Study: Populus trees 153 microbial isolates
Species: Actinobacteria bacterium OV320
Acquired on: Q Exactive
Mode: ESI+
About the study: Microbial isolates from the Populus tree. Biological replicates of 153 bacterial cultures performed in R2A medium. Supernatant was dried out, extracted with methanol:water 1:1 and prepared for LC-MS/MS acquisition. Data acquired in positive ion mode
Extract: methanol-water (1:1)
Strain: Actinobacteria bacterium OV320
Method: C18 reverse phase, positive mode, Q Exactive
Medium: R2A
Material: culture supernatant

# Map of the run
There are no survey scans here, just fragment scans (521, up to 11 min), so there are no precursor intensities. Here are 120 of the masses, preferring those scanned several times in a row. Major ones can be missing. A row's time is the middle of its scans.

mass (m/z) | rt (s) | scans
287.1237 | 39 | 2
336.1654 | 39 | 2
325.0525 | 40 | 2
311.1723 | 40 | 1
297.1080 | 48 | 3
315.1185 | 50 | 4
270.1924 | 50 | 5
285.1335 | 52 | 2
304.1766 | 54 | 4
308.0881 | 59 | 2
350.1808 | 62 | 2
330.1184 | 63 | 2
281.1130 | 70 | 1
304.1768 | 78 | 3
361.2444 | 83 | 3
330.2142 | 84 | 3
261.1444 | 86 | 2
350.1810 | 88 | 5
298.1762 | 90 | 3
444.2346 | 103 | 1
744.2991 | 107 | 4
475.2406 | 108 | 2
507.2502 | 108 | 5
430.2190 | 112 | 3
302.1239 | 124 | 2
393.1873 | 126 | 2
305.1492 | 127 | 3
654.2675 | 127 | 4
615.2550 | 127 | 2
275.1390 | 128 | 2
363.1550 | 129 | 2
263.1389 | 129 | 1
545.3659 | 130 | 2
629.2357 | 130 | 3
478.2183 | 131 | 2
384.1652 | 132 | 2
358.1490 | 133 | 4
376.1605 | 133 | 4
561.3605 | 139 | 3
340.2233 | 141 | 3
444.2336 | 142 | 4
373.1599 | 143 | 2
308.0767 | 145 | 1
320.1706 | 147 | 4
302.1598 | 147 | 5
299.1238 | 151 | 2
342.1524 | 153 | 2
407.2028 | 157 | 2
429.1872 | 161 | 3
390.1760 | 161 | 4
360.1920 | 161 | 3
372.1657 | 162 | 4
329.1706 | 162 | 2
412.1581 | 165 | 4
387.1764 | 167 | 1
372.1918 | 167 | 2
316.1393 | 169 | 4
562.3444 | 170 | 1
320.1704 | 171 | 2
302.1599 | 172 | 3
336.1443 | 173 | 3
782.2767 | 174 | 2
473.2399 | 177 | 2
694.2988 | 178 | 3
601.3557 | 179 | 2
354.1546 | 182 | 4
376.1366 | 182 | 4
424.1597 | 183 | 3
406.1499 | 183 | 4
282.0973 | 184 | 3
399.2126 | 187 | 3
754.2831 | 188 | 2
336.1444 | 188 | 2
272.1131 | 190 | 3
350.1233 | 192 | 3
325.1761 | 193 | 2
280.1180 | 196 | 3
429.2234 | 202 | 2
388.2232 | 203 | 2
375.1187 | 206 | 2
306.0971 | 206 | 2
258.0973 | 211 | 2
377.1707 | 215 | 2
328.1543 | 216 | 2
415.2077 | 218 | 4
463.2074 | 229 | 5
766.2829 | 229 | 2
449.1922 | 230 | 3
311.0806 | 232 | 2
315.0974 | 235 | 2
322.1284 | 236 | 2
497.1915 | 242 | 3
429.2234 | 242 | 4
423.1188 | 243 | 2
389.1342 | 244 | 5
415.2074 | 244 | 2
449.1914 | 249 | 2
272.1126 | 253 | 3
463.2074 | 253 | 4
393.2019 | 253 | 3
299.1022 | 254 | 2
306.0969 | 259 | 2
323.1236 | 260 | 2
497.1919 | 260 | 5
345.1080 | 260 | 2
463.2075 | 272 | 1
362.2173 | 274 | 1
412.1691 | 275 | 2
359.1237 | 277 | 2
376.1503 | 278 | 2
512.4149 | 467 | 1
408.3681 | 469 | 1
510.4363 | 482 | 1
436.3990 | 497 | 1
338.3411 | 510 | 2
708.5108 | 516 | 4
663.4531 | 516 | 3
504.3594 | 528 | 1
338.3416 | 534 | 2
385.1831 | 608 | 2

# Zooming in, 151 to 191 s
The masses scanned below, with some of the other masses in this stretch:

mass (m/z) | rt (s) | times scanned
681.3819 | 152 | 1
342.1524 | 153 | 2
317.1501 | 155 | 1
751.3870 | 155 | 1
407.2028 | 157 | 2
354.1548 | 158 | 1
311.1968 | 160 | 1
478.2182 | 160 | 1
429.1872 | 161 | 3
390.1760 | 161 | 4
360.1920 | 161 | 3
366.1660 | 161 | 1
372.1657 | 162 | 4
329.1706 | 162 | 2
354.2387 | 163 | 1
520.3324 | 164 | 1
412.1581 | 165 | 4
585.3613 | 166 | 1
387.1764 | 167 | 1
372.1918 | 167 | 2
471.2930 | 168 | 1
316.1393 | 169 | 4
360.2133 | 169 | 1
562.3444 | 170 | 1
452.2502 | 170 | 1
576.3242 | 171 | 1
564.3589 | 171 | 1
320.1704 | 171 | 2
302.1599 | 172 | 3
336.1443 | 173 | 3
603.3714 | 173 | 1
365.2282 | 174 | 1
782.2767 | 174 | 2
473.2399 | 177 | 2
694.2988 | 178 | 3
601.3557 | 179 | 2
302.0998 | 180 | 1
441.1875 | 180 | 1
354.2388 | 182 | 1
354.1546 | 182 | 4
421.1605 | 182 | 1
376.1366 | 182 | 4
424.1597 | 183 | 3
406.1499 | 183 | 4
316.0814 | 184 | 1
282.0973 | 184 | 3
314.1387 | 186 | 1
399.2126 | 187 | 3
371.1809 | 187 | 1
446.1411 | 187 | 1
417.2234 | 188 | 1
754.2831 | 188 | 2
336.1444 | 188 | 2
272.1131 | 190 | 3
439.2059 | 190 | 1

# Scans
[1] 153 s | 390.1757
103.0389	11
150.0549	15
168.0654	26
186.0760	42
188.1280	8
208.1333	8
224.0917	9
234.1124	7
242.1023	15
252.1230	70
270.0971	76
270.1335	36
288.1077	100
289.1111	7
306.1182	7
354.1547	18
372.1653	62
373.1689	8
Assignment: Composition C17H28NO9+; not identified further. Likely class: Carboxylic acids and derivatives.
Annotated peaks:
m/z 372.1653 C17H26NO8+
m/z 354.1547 C17H24NO7+
m/z 306.1182 C12H20NO8+
m/z 288.1077 C12H18NO7+
m/z 270.1335 C13H20NO5+
m/z 270.0971 C12H16NO6+
m/z 252.1230 C13H18NO4+
m/z 242.1023 C11H16NO5+
m/z 224.0917 C11H14NO4+
m/z 208.1333 C12H18NO2+
m/z 188.1280 C9H18NO3+
m/z 186.0760 C8H12NO4+
m/z 168.0654 C8H10NO3+
m/z 150.0549 C8H8NO2+
m/z 103.0389 C4H7O3+

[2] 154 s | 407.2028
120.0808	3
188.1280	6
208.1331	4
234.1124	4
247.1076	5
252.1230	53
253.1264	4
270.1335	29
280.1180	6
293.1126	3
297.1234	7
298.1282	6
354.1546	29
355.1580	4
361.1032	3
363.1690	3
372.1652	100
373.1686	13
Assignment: Composition C17H31N2O9+; not identified further. This ion alone may not settle the call.
Annotated peaks:
m/z 372.1652 C17H26NO8+
m/z 354.1546 C17H24NO7+
m/z 298.1282 C14H20NO6+
m/z 280.1180 C14H18NO5+
m/z 270.1335 C13H20NO5+
m/z 188.1280 C9H18NO3+

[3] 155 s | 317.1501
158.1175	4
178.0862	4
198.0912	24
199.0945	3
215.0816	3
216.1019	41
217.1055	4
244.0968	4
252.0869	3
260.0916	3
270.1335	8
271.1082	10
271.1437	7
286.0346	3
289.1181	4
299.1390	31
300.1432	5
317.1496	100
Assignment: Ion C17H21N2O4+; neutral C17H20N2O4, RDBE 9; structure open.
Annotated peaks:
m/z 317.1496 C17H21N2O4+ (precursor)
m/z 299.1390 C17H19N2O3+
m/z 289.1181 C15H17N2O4+
m/z 271.1437 C16H19N2O2+
m/z 271.1082 C15H15N2O3+
m/z 260.0916 C14H14NO4+
m/z 244.0968 C14H14NO3+
m/z 216.1019 C13H14NO2+
m/z 215.0816 C12H11N2O2+
m/z 198.0912 C13H12NO+
m/z 178.0862 C10H12NO2+
m/z 158.1175 C8H16NO2+

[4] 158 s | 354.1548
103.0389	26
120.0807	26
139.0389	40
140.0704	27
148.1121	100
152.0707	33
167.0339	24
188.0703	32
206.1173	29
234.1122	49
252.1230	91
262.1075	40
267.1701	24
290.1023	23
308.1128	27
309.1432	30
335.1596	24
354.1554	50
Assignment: Composition C17H24NO7+; not identified further.
Annotated peaks:
m/z 354.1554 C17H24NO7+ (precursor)
m/z 308.1128 C15H18NO6+
m/z 290.1023 C15H16NO5+
m/z 262.1075 C14H16NO4+
m/z 252.1230 C13H18NO4+
m/z 234.1122 C13H16NO3+
m/z 206.1173 C12H16NO2+
m/z 188.0703 C11H10NO2+
m/z 167.0339 C8H7O4+
m/z 152.0707 C8H10NO2+
m/z 148.1121 C10H14N+
m/z 140.0704 C7H10NO2+
m/z 139.0389 C7H7O3+
m/z 120.0807 C8H10N+
m/z 103.0389 C4H7O3+

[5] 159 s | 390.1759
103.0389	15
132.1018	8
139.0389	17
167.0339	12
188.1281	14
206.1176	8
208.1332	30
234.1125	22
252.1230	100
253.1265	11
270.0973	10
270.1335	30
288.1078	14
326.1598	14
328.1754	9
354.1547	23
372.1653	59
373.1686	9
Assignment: Composition C17H28NO9+; not identified further. Likely class: Carboxylic acids and derivatives.
Annotated peaks:
m/z 372.1653 C17H26NO8+
m/z 354.1547 C17H24NO7+
m/z 328.1754 C16H26NO6+
m/z 326.1598 C16H24NO6+
m/z 288.1078 C12H18NO7+
m/z 270.1335 C13H20NO5+
m/z 270.0973 C12H16NO6+
m/z 252.1230 C13H18NO4+
m/z 208.1332 C12H18NO2+
m/z 206.1176 C12H16NO2+
m/z 188.1281 C9H18NO3+
m/z 167.0339 C8H7O4+
m/z 139.0389 C7H7O3+
m/z 132.1018 C6H14NO2+
m/z 103.0389 C4H7O3+

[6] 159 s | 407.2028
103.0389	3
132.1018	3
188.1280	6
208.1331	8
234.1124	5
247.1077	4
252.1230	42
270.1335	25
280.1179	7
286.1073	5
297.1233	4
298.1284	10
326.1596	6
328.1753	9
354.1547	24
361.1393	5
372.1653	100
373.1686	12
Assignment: Composition C17H31N2O9+; not identified further. This ion alone may not settle the call.
Annotated peaks:
m/z 372.1653 C17H26NO8+
m/z 354.1547 C17H24NO7+
m/z 328.1753 C16H26NO6+
m/z 326.1596 C16H24NO6+
m/z 298.1284 C14H20NO6+
m/z 280.1179 C14H18NO5+
m/z 270.1335 C13H20NO5+
m/z 208.1331 C12H18NO2+
m/z 188.1280 C9H18NO3+

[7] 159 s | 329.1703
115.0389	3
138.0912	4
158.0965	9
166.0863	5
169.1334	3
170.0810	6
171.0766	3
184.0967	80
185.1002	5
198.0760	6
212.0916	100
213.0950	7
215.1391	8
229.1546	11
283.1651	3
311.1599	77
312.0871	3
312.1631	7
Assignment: Likely formula C15H24N2O6 ([M+H]+, ion C15H25N2O6+). Likely class: Carboxylic acids and derivatives.
Annotated peaks:
m/z 311.1599 C15H23N2O5+
m/z 229.1546 C11H21N2O3+
m/z 215.1391 C10H19N2O3+
m/z 212.0916 C10H14NO4+
m/z 198.0760 C9H12NO4+
m/z 184.0967 C9H14NO3+
m/z 170.0810 C8H12NO3+
m/z 166.0863 C9H12NO2+
m/z 158.0965 C11H12N+
m/z 138.0912 C8H12NO+
Possible structures for C15H24N2O6 [M+H]+ (probability):
CC(C)C(NC(=O)C1CCCN1C(=O)CCCC(=O)O)C(=O)O (in silico) (0.21)
none of these (0.79)

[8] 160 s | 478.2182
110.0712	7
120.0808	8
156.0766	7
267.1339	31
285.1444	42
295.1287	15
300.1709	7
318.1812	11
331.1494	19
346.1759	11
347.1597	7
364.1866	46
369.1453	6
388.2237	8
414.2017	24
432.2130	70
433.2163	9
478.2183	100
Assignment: Likely formula C23H31N3O8 ([M+H]+, ion C23H32N3O8+). Likely class: Carboxylic acids and derivatives.
Annotated peaks:
m/z 478.2183 C23H32N3O8+ (precursor)
m/z 432.2130 C22H30N3O6+
m/z 414.2017 C22H28N3O5+
m/z 388.2237 C21H30N3O4+
m/z 369.1453 C20H21N2O5+
m/z 364.1866 C18H26N3O5+
m/z 347.1597 C18H23N2O5+
m/z 346.1759 C18H24N3O4+
m/z 331.1494 C14H23N2O7+
m/z 318.1812 C17H24N3O3+
m/z 300.1709 C17H22N3O2+
m/z 295.1287 C14H19N2O5+
m/z 285.1444 C13H21N2O5+
m/z 267.1339 C13H19N2O4+
m/z 156.0766 C6H10N3O2+
m/z 120.0808 C8H10N+
m/z 110.0712 C5H8N3+

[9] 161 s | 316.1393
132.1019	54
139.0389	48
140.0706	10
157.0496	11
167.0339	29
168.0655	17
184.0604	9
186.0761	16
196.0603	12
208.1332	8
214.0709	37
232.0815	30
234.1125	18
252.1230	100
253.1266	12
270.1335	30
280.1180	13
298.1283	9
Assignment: Likely formula C14H21NO7 ([M+H]+, ion C14H22NO7+). Likely class: Carboxylic acids and derivatives.
Annotated peaks:
m/z 298.1283 C14H20NO6+
m/z 280.1180 C14H18NO5+
m/z 270.1335 C13H20NO5+
m/z 252.1230 C13H18NO4+
m/z 234.1125 C13H16NO3+
m/z 232.0815 C9H14NO6+
m/z 214.0709 C9H12NO5+
m/z 208.1332 C12H18NO2+
m/z 196.0603 C9H10NO4+
m/z 186.0761 C8H12NO4+
m/z 184.0604 C8H10NO4+
m/z 168.0655 C8H10NO3+
m/z 167.0339 C8H7O4+
m/z 157.0496 C7H9O4+
m/z 140.0706 C7H10NO2+
m/z 139.0389 C7H7O3+
m/z 132.1019 C6H14NO2+

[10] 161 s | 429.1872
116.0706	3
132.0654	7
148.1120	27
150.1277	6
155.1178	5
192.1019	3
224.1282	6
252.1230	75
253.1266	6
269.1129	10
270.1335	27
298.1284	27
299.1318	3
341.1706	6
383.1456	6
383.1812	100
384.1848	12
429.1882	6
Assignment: Level 4: C19H28N2O9 | [M+H]+.
Annotated peaks:
m/z 429.1882 C19H29N2O9+ (precursor)
m/z 383.1812 C18H27N2O7+
m/z 383.1456 C17H23N2O8+
m/z 341.1706 C16H25N2O6+
m/z 298.1284 C14H20NO6+
m/z 270.1335 C13H20NO5+
m/z 269.1129 C12H17N2O5+
m/z 252.1230 C13H18NO4+
m/z 224.1282 C12H18NO3+
m/z 155.1178 C8H15N2O+
m/z 150.1277 C10H16N+
m/z 148.1120 C10H14N+
m/z 132.0654 C5H10NO3+

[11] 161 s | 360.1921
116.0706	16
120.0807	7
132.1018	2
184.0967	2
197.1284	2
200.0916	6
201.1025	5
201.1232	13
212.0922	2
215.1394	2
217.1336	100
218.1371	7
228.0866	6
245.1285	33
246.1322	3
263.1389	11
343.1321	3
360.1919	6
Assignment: Likely formula C19H25N3O4 ([M+H]+, ion C19H26N3O4+). Likely class: Polypeptides.
Annotated peaks:
m/z 360.1919 C19H26N3O4+ (precursor)
m/z 263.1389 C14H19N2O3+
m/z 245.1285 C14H17N2O2+
m/z 217.1336 C13H17N2O+
m/z 201.1232 C9H17N2O3+
m/z 201.1025 C12H13N2O+
m/z 200.0916 C9H14NO4+
m/z 120.0807 C8H10N+
m/z 116.0706 C5H10NO2+
Possible structures for C19H25N3O4 [M+H]+ (probability):
Pro-Phe-Pro, O=C(NC(Cc1ccccc1)C(=O)N1CCCC1C(=O)O)C1CCCN1 (0.46)
Phe-Pro-Pro, NC(Cc1ccccc1)C(=O)N1CCCC1C(=O)N1CCCC1C(=O)O (0.19)
none of these (0.35)

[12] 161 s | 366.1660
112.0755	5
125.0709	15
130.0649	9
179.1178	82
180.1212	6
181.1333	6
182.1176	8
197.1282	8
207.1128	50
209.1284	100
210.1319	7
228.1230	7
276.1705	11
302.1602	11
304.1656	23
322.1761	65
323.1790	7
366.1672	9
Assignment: Likely formula C17H23N3O6 ([M+H]+, ion C17H24N3O6+). Likely class: Carboxylic acids and derivatives.
Annotated peaks:
m/z 366.1672 C17H24N3O6+ (precursor)
m/z 322.1761 C16H24N3O4+
m/z 304.1656 C16H22N3O3+
m/z 276.1705 C15H22N3O2+
m/z 228.1230 C11H18NO4+
m/z 209.1284 C11H17N2O2+
m/z 207.1128 C11H15N2O2+
m/z 197.1282 C10H17N2O2+
m/z 182.1176 C10H16NO2+
m/z 181.1333 C10H17N2O+
m/z 179.1178 C10H15N2O+
m/z 130.0649 C9H8N+
m/z 125.0709 C6H9N2O+
m/z 112.0755 C6H10NO+

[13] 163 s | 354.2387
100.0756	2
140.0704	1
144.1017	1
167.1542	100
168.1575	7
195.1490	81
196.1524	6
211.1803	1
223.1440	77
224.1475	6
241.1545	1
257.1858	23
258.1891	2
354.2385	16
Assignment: Likely formula C18H31N3O4 ([M+H]+, ion C18H32N3O4+). Likely class: Carboxylic acids and derivatives.
Annotated peaks:
m/z 354.2385 C18H32N3O4+ (precursor)
m/z 257.1858 C13H25N2O3+
m/z 223.1440 C12H19N2O2+
m/z 195.1490 C11H19N2O+
m/z 167.1542 C10H19N2+

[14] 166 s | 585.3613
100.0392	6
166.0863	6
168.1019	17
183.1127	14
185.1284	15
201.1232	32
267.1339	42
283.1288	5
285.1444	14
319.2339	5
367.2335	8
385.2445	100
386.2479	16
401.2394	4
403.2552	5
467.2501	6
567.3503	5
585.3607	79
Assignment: Level 2: dehydroxynocardamine | C27H48N6O8 | [M+H]+ | O=C1CCC(=O)NCCCCCN(O)C(=O)CCC(=O)NCCCCCN(O)C(=O)CCC(=O)NCCCCCN1. Compound class: Macrolactams.
Annotated peaks:
m/z 585.3607 C27H49N6O8+ (precursor)
m/z 467.2501 C22H35N4O7+
m/z 403.2552 C18H35N4O6+
m/z 401.2394 C18H33N4O6+
m/z 385.2445 C18H33N4O5+
m/z 319.2339 C14H31N4O4+
m/z 285.1444 C13H21N2O5+
m/z 283.1288 C13H19N2O5+
m/z 267.1339 C13H19N2O4+
m/z 201.1232 C9H17N2O3+
m/z 185.1284 C9H17N2O2+
m/z 183.1127 C9H15N2O2+
m/z 168.1019 C9H14NO2+
m/z 166.0863 C9H12NO2+
m/z 100.0392 C4H6NO2+

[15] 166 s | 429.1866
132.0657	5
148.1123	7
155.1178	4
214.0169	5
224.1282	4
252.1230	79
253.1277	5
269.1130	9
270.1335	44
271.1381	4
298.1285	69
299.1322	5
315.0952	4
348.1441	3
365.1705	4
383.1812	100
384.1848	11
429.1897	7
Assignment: Level 4: C19H28N2O9 | [M+H]+.
Annotated peaks:
m/z 429.1897 C19H29N2O9+ (precursor)
m/z 383.1812 C18H27N2O7+
m/z 298.1285 C14H20NO6+
m/z 270.1335 C13H20NO5+
m/z 269.1130 C12H17N2O5+
m/z 252.1230 C13H18NO4+
m/z 148.1123 C10H14N+
m/z 132.0657 C5H10NO3+

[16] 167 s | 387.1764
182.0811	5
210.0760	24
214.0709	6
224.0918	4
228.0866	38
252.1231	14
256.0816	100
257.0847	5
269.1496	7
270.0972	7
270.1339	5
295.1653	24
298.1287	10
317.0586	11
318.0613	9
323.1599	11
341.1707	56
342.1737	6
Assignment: Likely formula C17H26N2O8 ([M+H]+, ion C17H27N2O8+). Likely class: Carboxylic acids and derivatives.
Annotated peaks:
m/z 341.1707 C16H25N2O6+
m/z 323.1599 C16H23N2O5+
m/z 298.1287 C14H20NO6+
m/z 295.1653 C15H23N2O4+
m/z 270.1339 C13H20NO5+
m/z 270.0972 C12H16NO6+
m/z 269.1496 C13H21N2O4+
m/z 256.0816 C11H14NO6+
m/z 252.1231 C13H18NO4+
m/z 228.0866 C10H14NO5+
m/z 224.0918 C11H14NO4+
m/z 214.0709 C9H12NO5+
m/z 210.0760 C10H12NO4+
m/z 182.0811 C9H12NO3+

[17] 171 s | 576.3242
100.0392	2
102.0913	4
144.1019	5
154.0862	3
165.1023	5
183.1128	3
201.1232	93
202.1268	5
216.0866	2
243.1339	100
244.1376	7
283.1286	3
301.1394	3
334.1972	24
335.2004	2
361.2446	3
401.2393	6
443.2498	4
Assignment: [M+H]+ of MFO-1 (C25H45N5O10); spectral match. CC(=O)N(O)CCCCCNC(=O)CCC(=O)N(O)CCCCCNC(=O)CCC(=O)N(O)CCCCC(=O)O. Class: Lipids and lipid-like molecules > Fatty Acyls.
Annotated peaks:
m/z 443.2498 C20H35N4O7+
m/z 361.2446 C16H33N4O5+ (*NCCCCCN(O)C(=O)CCC(=O)NCCCCCN(O)C(C)=O)
m/z 334.1972 C14H28N3O6+ (*N(O)CCCCCNC(=O)CCC(=O)N(O)CCCCC(=O)O)
m/z 301.1394 C13H21N2O6+
m/z 283.1286 C13H19N2O5+
m/z 243.1339 C11H19N2O4+ (*C(=O)CCC(=O)NCCCCCN(O)C(C)=O)
m/z 216.0866 C9H14NO5+ (*C(=O)CCC(=O)N(O)CCCCC(=O)O)
m/z 201.1232 C9H17N2O3+ (*CC(=O)NCCCCCN(O)C(C)=O)
m/z 183.1128 C9H15N2O2+
m/z 165.1023 C9H13N2O+
m/z 154.0862 C8H12NO2+
m/z 144.1019 C7H14NO2+ (*CCCCCN(O)C(C)=O)
m/z 102.0913 C5H12NO+
m/z 100.0392 C4H6NO2+

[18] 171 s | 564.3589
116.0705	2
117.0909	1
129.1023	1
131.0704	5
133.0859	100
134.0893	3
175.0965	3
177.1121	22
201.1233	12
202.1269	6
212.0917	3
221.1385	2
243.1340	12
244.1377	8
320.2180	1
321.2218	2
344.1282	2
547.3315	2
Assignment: Likely dodecaethylene glycol, OCCOCCOCCOCCOCCOCCOCCOCCOCCOCCOCCOCCO (C24H50O13, [M+NH4]+). Likely class: Organooxygen compounds.
Annotated peaks:
m/z 177.1121 C8H17O4+ (*CCOCCOCCOCCO)
m/z 133.0859 C6H13O3+ (*CCOCCOCCO)
m/z 131.0704 C6H11O3+
Possible structures for C24H50O13 [M+NH4]+ (probability):
dodecaethylene glycol, OCCOCCOCCOCCOCCOCCOCCOCCOCCOCCOCCOCCO (0.88)
none of these (0.12)

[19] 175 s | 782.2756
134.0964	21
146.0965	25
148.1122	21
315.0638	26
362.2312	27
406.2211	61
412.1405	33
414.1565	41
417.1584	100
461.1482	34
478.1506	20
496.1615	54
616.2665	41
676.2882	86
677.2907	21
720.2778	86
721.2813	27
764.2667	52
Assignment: Losses from the precursor: H2O to 764.2667. Small ions: 148.1122 C10H14N+, 146.0965 C10H12N+, 134.0964 C9H12N+.

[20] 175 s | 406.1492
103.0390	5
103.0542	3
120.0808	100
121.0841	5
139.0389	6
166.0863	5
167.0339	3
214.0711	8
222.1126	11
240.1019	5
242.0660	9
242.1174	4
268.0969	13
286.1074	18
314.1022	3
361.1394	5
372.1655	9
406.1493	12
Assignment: Composition C20H24NO8+; not identified further. Likely class: Carboxylic acids and derivatives.
Annotated peaks:
m/z 406.1493 C20H24NO8+ (precursor)
m/z 286.1074 C16H16NO4+
m/z 268.0969 C16H14NO3+
m/z 242.0660 C10H12NO6+
m/z 240.1019 C15H14NO2+
m/z 222.1126 C12H16NO3+
m/z 214.0711 C9H12NO5+
m/z 166.0863 C9H12NO2+
m/z 139.0389 C7H7O3+
m/z 120.0808 C8H10N+
m/z 103.0390 C4H7O3+

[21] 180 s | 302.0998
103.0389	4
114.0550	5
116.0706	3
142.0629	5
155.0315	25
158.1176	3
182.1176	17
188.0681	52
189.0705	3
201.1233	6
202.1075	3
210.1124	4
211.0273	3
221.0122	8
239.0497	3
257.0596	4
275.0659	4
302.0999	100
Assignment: Likely formula C14H17NO5 ([M+Na]+, ion C14H17NNaO5+). Likely class: Carboxylic acids and derivatives.
Annotated peaks:
m/z 302.0999 C14H17NNaO5+ (precursor)
m/z 210.1124 C11H16NO3+
m/z 188.0681 C9H11NNaO2+
m/z 182.1176 C10H16NO2+
m/z 155.0315 C5H8NaO4+
m/z 142.0629 C8H9NNa+
m/z 116.0706 C5H10NO2+
m/z 114.0550 C5H8NO2+
m/z 103.0389 C4H7O3+

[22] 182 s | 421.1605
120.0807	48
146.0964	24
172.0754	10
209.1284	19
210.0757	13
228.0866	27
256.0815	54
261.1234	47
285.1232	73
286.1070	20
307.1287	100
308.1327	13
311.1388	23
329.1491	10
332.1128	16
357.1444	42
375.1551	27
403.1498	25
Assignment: Likely formula C20H24N2O8 ([M+H]+, ion C20H25N2O8+). Likely class: Carboxylic acids and derivatives.
Annotated peaks:
m/z 403.1498 C20H23N2O7+
m/z 375.1551 C19H23N2O6+
m/z 357.1444 C19H21N2O5+
m/z 332.1128 C17H18NO6+
m/z 329.1491 C18H21N2O4+
m/z 311.1388 C18H19N2O3+
m/z 307.1287 C15H19N2O5+
m/z 286.1070 C16H16NO4+
m/z 285.1232 C16H17N2O3+
m/z 261.1234 C14H17N2O3+
m/z 256.0815 C11H14NO6+
m/z 228.0866 C10H14NO5+
m/z 210.0757 C10H12NO4+
m/z 209.1284 C11H17N2O2+
m/z 172.0754 C11H10NO+
m/z 146.0964 C10H12N+
m/z 120.0807 C8H10N+

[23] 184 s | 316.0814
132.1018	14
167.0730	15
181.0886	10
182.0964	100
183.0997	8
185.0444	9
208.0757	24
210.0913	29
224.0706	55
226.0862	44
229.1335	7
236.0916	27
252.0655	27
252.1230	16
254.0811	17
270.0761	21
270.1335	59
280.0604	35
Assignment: Likely formula C16H13NO6 ([M+H]+, ion C16H14NO6+).
Annotated peaks:
m/z 280.0604 C16H10NO4+
m/z 270.0761 C15H12NO4+
m/z 254.0811 C15H12NO3+
m/z 252.0655 C15H10NO3+
m/z 226.0862 C14H12NO2+
m/z 224.0706 C14H10NO2+
m/z 210.0913 C14H12NO+
m/z 208.0757 C14H10NO+
m/z 185.0444 C8H9O5+
m/z 182.0964 C13H12N+
m/z 181.0886 C13H11N+•
m/z 167.0730 C12H9N+•

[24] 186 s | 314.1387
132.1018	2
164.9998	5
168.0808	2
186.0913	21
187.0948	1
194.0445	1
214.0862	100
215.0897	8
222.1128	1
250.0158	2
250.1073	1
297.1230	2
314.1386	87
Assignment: Tentative composition C18H20NO4+.
Annotated peaks:
m/z 314.1386 C18H20NO4+ (precursor)
m/z 214.0862 C13H12NO2+
m/z 186.0913 C12H12NO+

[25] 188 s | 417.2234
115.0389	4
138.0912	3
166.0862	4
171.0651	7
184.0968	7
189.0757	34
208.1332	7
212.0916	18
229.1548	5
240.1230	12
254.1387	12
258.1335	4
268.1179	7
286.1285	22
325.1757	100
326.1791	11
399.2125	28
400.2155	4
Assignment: Likely formula C19H32N2O8 ([M+H]+, ion C19H33N2O8+). Likely class: Carboxylic acids and derivatives.
Annotated peaks:
m/z 399.2125 C19H31N2O7+
m/z 325.1757 C16H25N2O5+
m/z 286.1285 C13H20NO6+
m/z 268.1179 C13H18NO5+
m/z 254.1387 C13H20NO4+
m/z 240.1230 C12H18NO4+
m/z 229.1548 C11H21N2O3+
m/z 212.0916 C10H14NO4+
m/z 208.1332 C12H18NO2+
m/z 189.0757 C8H13O5+
m/z 184.0968 C9H14NO3+
m/z 171.0651 C8H11O4+
m/z 166.0862 C9H12NO2+

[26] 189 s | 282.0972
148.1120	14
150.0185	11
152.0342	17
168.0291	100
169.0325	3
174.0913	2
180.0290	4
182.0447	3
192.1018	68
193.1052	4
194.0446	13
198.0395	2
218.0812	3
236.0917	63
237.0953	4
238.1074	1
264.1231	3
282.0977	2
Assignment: Likely formula C13H15NO6 ([M+H]+, ion C13H16NO6+). Likely class: Carboxylic acids and derivatives.
Annotated peaks:
m/z 282.0977 C13H16NO6+ (precursor)
m/z 236.0917 C12H14NO4+
m/z 194.0446 C9H8NO4+
m/z 192.1018 C11H14NO2+
m/z 180.0290 C8H6NO4+
m/z 168.0291 C7H6NO4+
m/z 152.0342 C7H6NO3+
m/z 150.0185 C7H4NO3+
m/z 148.1120 C10H14N+

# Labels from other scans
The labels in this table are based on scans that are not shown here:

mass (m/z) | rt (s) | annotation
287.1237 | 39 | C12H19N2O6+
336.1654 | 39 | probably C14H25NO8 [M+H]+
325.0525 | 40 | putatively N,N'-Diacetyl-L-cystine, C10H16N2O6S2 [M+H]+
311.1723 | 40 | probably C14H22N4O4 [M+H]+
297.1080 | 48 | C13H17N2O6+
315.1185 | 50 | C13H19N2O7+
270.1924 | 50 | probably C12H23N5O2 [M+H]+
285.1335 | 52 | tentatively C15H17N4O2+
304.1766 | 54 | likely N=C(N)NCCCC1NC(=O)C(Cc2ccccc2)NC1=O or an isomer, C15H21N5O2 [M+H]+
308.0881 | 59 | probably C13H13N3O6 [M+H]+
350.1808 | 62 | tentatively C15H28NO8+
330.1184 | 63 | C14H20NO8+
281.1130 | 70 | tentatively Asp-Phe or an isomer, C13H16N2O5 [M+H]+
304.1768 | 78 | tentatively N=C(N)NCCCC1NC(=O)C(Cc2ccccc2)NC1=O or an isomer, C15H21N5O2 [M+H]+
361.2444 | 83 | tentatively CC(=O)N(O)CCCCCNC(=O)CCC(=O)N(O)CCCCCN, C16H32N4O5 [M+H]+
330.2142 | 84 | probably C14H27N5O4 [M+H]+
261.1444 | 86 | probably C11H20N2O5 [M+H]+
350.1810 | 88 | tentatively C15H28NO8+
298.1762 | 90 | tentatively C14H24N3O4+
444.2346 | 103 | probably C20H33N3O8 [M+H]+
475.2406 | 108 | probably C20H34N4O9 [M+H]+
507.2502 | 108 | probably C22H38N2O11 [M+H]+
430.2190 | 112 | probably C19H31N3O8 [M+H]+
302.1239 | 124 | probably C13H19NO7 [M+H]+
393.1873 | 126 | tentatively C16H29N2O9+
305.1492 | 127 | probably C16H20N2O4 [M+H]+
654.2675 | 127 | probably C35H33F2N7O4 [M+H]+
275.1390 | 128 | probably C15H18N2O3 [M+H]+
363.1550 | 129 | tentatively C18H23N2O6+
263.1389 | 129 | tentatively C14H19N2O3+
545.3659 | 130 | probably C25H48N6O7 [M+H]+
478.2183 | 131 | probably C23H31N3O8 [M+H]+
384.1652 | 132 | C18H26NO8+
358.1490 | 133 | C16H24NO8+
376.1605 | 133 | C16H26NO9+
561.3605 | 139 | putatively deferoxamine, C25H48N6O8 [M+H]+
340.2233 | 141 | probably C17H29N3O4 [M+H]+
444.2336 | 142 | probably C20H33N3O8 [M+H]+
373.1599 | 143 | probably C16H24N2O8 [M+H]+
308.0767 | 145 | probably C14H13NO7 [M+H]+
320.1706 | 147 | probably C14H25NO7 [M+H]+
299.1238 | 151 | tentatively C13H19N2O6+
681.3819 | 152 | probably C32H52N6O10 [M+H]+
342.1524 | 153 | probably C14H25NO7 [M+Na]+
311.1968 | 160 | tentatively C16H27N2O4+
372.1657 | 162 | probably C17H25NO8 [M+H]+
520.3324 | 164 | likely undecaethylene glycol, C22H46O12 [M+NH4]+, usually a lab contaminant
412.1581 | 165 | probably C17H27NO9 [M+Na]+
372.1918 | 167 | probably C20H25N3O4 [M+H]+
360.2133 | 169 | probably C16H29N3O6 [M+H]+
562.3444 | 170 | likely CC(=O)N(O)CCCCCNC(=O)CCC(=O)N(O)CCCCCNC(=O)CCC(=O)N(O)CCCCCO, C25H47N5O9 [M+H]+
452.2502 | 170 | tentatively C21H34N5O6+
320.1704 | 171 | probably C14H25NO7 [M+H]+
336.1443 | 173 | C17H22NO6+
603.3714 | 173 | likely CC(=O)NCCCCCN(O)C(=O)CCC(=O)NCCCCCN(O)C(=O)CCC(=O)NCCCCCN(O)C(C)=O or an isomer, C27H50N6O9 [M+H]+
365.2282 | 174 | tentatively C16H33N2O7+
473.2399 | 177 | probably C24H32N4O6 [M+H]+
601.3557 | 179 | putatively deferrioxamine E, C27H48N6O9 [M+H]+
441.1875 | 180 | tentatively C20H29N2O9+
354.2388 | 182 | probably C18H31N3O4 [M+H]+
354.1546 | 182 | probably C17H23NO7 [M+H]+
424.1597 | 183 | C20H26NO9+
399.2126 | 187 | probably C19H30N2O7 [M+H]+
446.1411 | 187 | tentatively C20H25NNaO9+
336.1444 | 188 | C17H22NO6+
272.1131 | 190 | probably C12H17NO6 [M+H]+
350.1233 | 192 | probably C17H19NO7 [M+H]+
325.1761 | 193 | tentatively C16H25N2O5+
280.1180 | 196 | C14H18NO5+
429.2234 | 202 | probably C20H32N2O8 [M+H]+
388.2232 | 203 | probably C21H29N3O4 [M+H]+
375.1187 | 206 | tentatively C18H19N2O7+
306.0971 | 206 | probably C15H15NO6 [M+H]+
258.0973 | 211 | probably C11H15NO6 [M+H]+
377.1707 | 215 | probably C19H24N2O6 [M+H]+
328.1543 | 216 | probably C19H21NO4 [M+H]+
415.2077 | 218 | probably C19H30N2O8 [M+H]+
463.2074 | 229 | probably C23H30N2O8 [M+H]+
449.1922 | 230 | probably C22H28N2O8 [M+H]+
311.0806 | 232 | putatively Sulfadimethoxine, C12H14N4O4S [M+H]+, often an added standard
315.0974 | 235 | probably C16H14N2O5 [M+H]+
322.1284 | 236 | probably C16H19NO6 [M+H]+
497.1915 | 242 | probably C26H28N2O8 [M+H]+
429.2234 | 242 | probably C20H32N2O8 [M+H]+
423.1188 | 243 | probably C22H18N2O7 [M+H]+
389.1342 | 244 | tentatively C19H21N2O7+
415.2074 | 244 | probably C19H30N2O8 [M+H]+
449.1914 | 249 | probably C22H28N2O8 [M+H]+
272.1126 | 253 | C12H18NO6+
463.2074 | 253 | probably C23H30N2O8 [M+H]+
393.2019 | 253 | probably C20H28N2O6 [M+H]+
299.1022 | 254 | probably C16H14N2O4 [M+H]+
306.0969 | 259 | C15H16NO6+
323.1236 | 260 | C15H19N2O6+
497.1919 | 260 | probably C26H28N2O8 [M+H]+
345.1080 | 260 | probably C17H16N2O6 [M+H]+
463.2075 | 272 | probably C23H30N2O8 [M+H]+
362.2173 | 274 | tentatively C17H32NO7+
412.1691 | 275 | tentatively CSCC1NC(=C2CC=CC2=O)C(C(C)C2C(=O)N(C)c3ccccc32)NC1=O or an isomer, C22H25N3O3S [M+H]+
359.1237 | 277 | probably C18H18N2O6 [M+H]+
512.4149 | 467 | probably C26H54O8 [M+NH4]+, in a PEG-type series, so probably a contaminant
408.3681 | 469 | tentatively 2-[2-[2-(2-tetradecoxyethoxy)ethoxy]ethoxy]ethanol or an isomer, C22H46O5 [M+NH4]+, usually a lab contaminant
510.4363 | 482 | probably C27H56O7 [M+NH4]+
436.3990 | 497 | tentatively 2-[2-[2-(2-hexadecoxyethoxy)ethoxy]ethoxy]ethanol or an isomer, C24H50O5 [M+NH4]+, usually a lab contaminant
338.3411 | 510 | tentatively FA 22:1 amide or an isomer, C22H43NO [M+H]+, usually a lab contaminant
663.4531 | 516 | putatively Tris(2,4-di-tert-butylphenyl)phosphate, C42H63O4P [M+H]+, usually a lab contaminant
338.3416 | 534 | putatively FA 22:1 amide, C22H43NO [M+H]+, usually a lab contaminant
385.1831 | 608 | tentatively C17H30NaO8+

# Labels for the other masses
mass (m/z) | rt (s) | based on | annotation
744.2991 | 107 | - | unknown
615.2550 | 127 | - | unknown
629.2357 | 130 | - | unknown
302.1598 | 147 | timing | probably [M+H-H2O]+ of the molecule that gives 320.1706 (C14H25NO7)
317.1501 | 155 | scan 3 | C17H21N2O4+
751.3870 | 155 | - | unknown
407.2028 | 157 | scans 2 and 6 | probably C17H31N2O9+
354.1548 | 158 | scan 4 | C17H24NO7+
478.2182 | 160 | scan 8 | probably C23H31N3O8 [M+H]+
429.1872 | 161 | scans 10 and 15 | probably C19H28N2O9 [M+H]+
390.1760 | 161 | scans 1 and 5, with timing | probably [M+H]+ of the molecule that gives 412.1581 (C17H27NO9)
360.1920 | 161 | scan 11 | probably C19H25N3O4 [M+H]+
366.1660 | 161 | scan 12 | probably C17H23N3O6 [M+H]+
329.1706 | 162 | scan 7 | probably C15H24N2O6 [M+H]+
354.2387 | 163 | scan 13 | probably C18H31N3O4 [M+H]+
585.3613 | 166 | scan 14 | putatively dehydroxynocardamine, C27H48N6O8 [M+H]+
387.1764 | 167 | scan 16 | probably C17H26N2O8 [M+H]+
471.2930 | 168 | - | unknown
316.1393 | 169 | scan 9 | probably C14H21NO7 [M+H]+
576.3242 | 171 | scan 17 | putatively MFO-1, C25H45N5O10 [M+H]+
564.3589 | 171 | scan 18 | likely dodecaethylene glycol, C24H50O13 [M+NH4]+, usually a lab contaminant
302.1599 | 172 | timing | probably [M+H-H2O]+ of the molecule that gives 320.1704 (C14H25NO7)
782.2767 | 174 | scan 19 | unknown
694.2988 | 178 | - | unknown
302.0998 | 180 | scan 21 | probably C14H17NO5 [M+Na]+
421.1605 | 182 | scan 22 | probably C20H24N2O8 [M+H]+
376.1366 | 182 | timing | probably [M+Na]+ of the molecule that gives 354.1546 (C17H23NO7)
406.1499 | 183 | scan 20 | C20H24NO8+
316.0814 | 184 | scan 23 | probably C16H13NO6 [M+H]+
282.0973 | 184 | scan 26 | probably C13H15NO6 [M+H]+
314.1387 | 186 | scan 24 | tentatively C18H20NO4+
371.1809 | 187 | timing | probably [M+NH4]+ of the molecule that gives 354.1546 (C17H23NO7)
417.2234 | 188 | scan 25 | probably C19H32N2O8 [M+H]+
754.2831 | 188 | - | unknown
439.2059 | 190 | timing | probably [M+Na]+ of the molecule that gives 417.2234 (C19H32N2O8)
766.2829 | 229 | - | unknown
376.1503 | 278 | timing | probably [M+NH4]+ of the molecule that gives 359.1237 (C18H18N2O6)
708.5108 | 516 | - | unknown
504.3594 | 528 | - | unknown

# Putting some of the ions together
- At 147 s, 2 masses probably come from one molecule, C14H25NO7: 320.1706 [M+H]+ and 302.1598 [M+H-H2O]+.
- At 165 s, 2 masses probably come from one molecule, C17H27NO9: 412.1581 [M+Na]+ and 390.1760 [M+H]+.
- At 171 s, 2 masses probably come from one molecule, C14H25NO7: 320.1704 [M+H]+ and 302.1599 [M+H-H2O]+.
- At 182 s, 3 masses probably come from one molecule, C17H23NO7: 354.1546 [M+H]+, 376.1366 [M+Na]+ and 371.1809 [M+NH4]+.
- At 188 s, 2 masses probably come from one molecule, C19H32N2O8: 417.2234 [M+H]+ and 439.2059 [M+Na]+.
- At 277 s, 2 masses probably come from one molecule, C18H18N2O6: 359.1237 [M+H]+ and 376.1503 [M+NH4]+.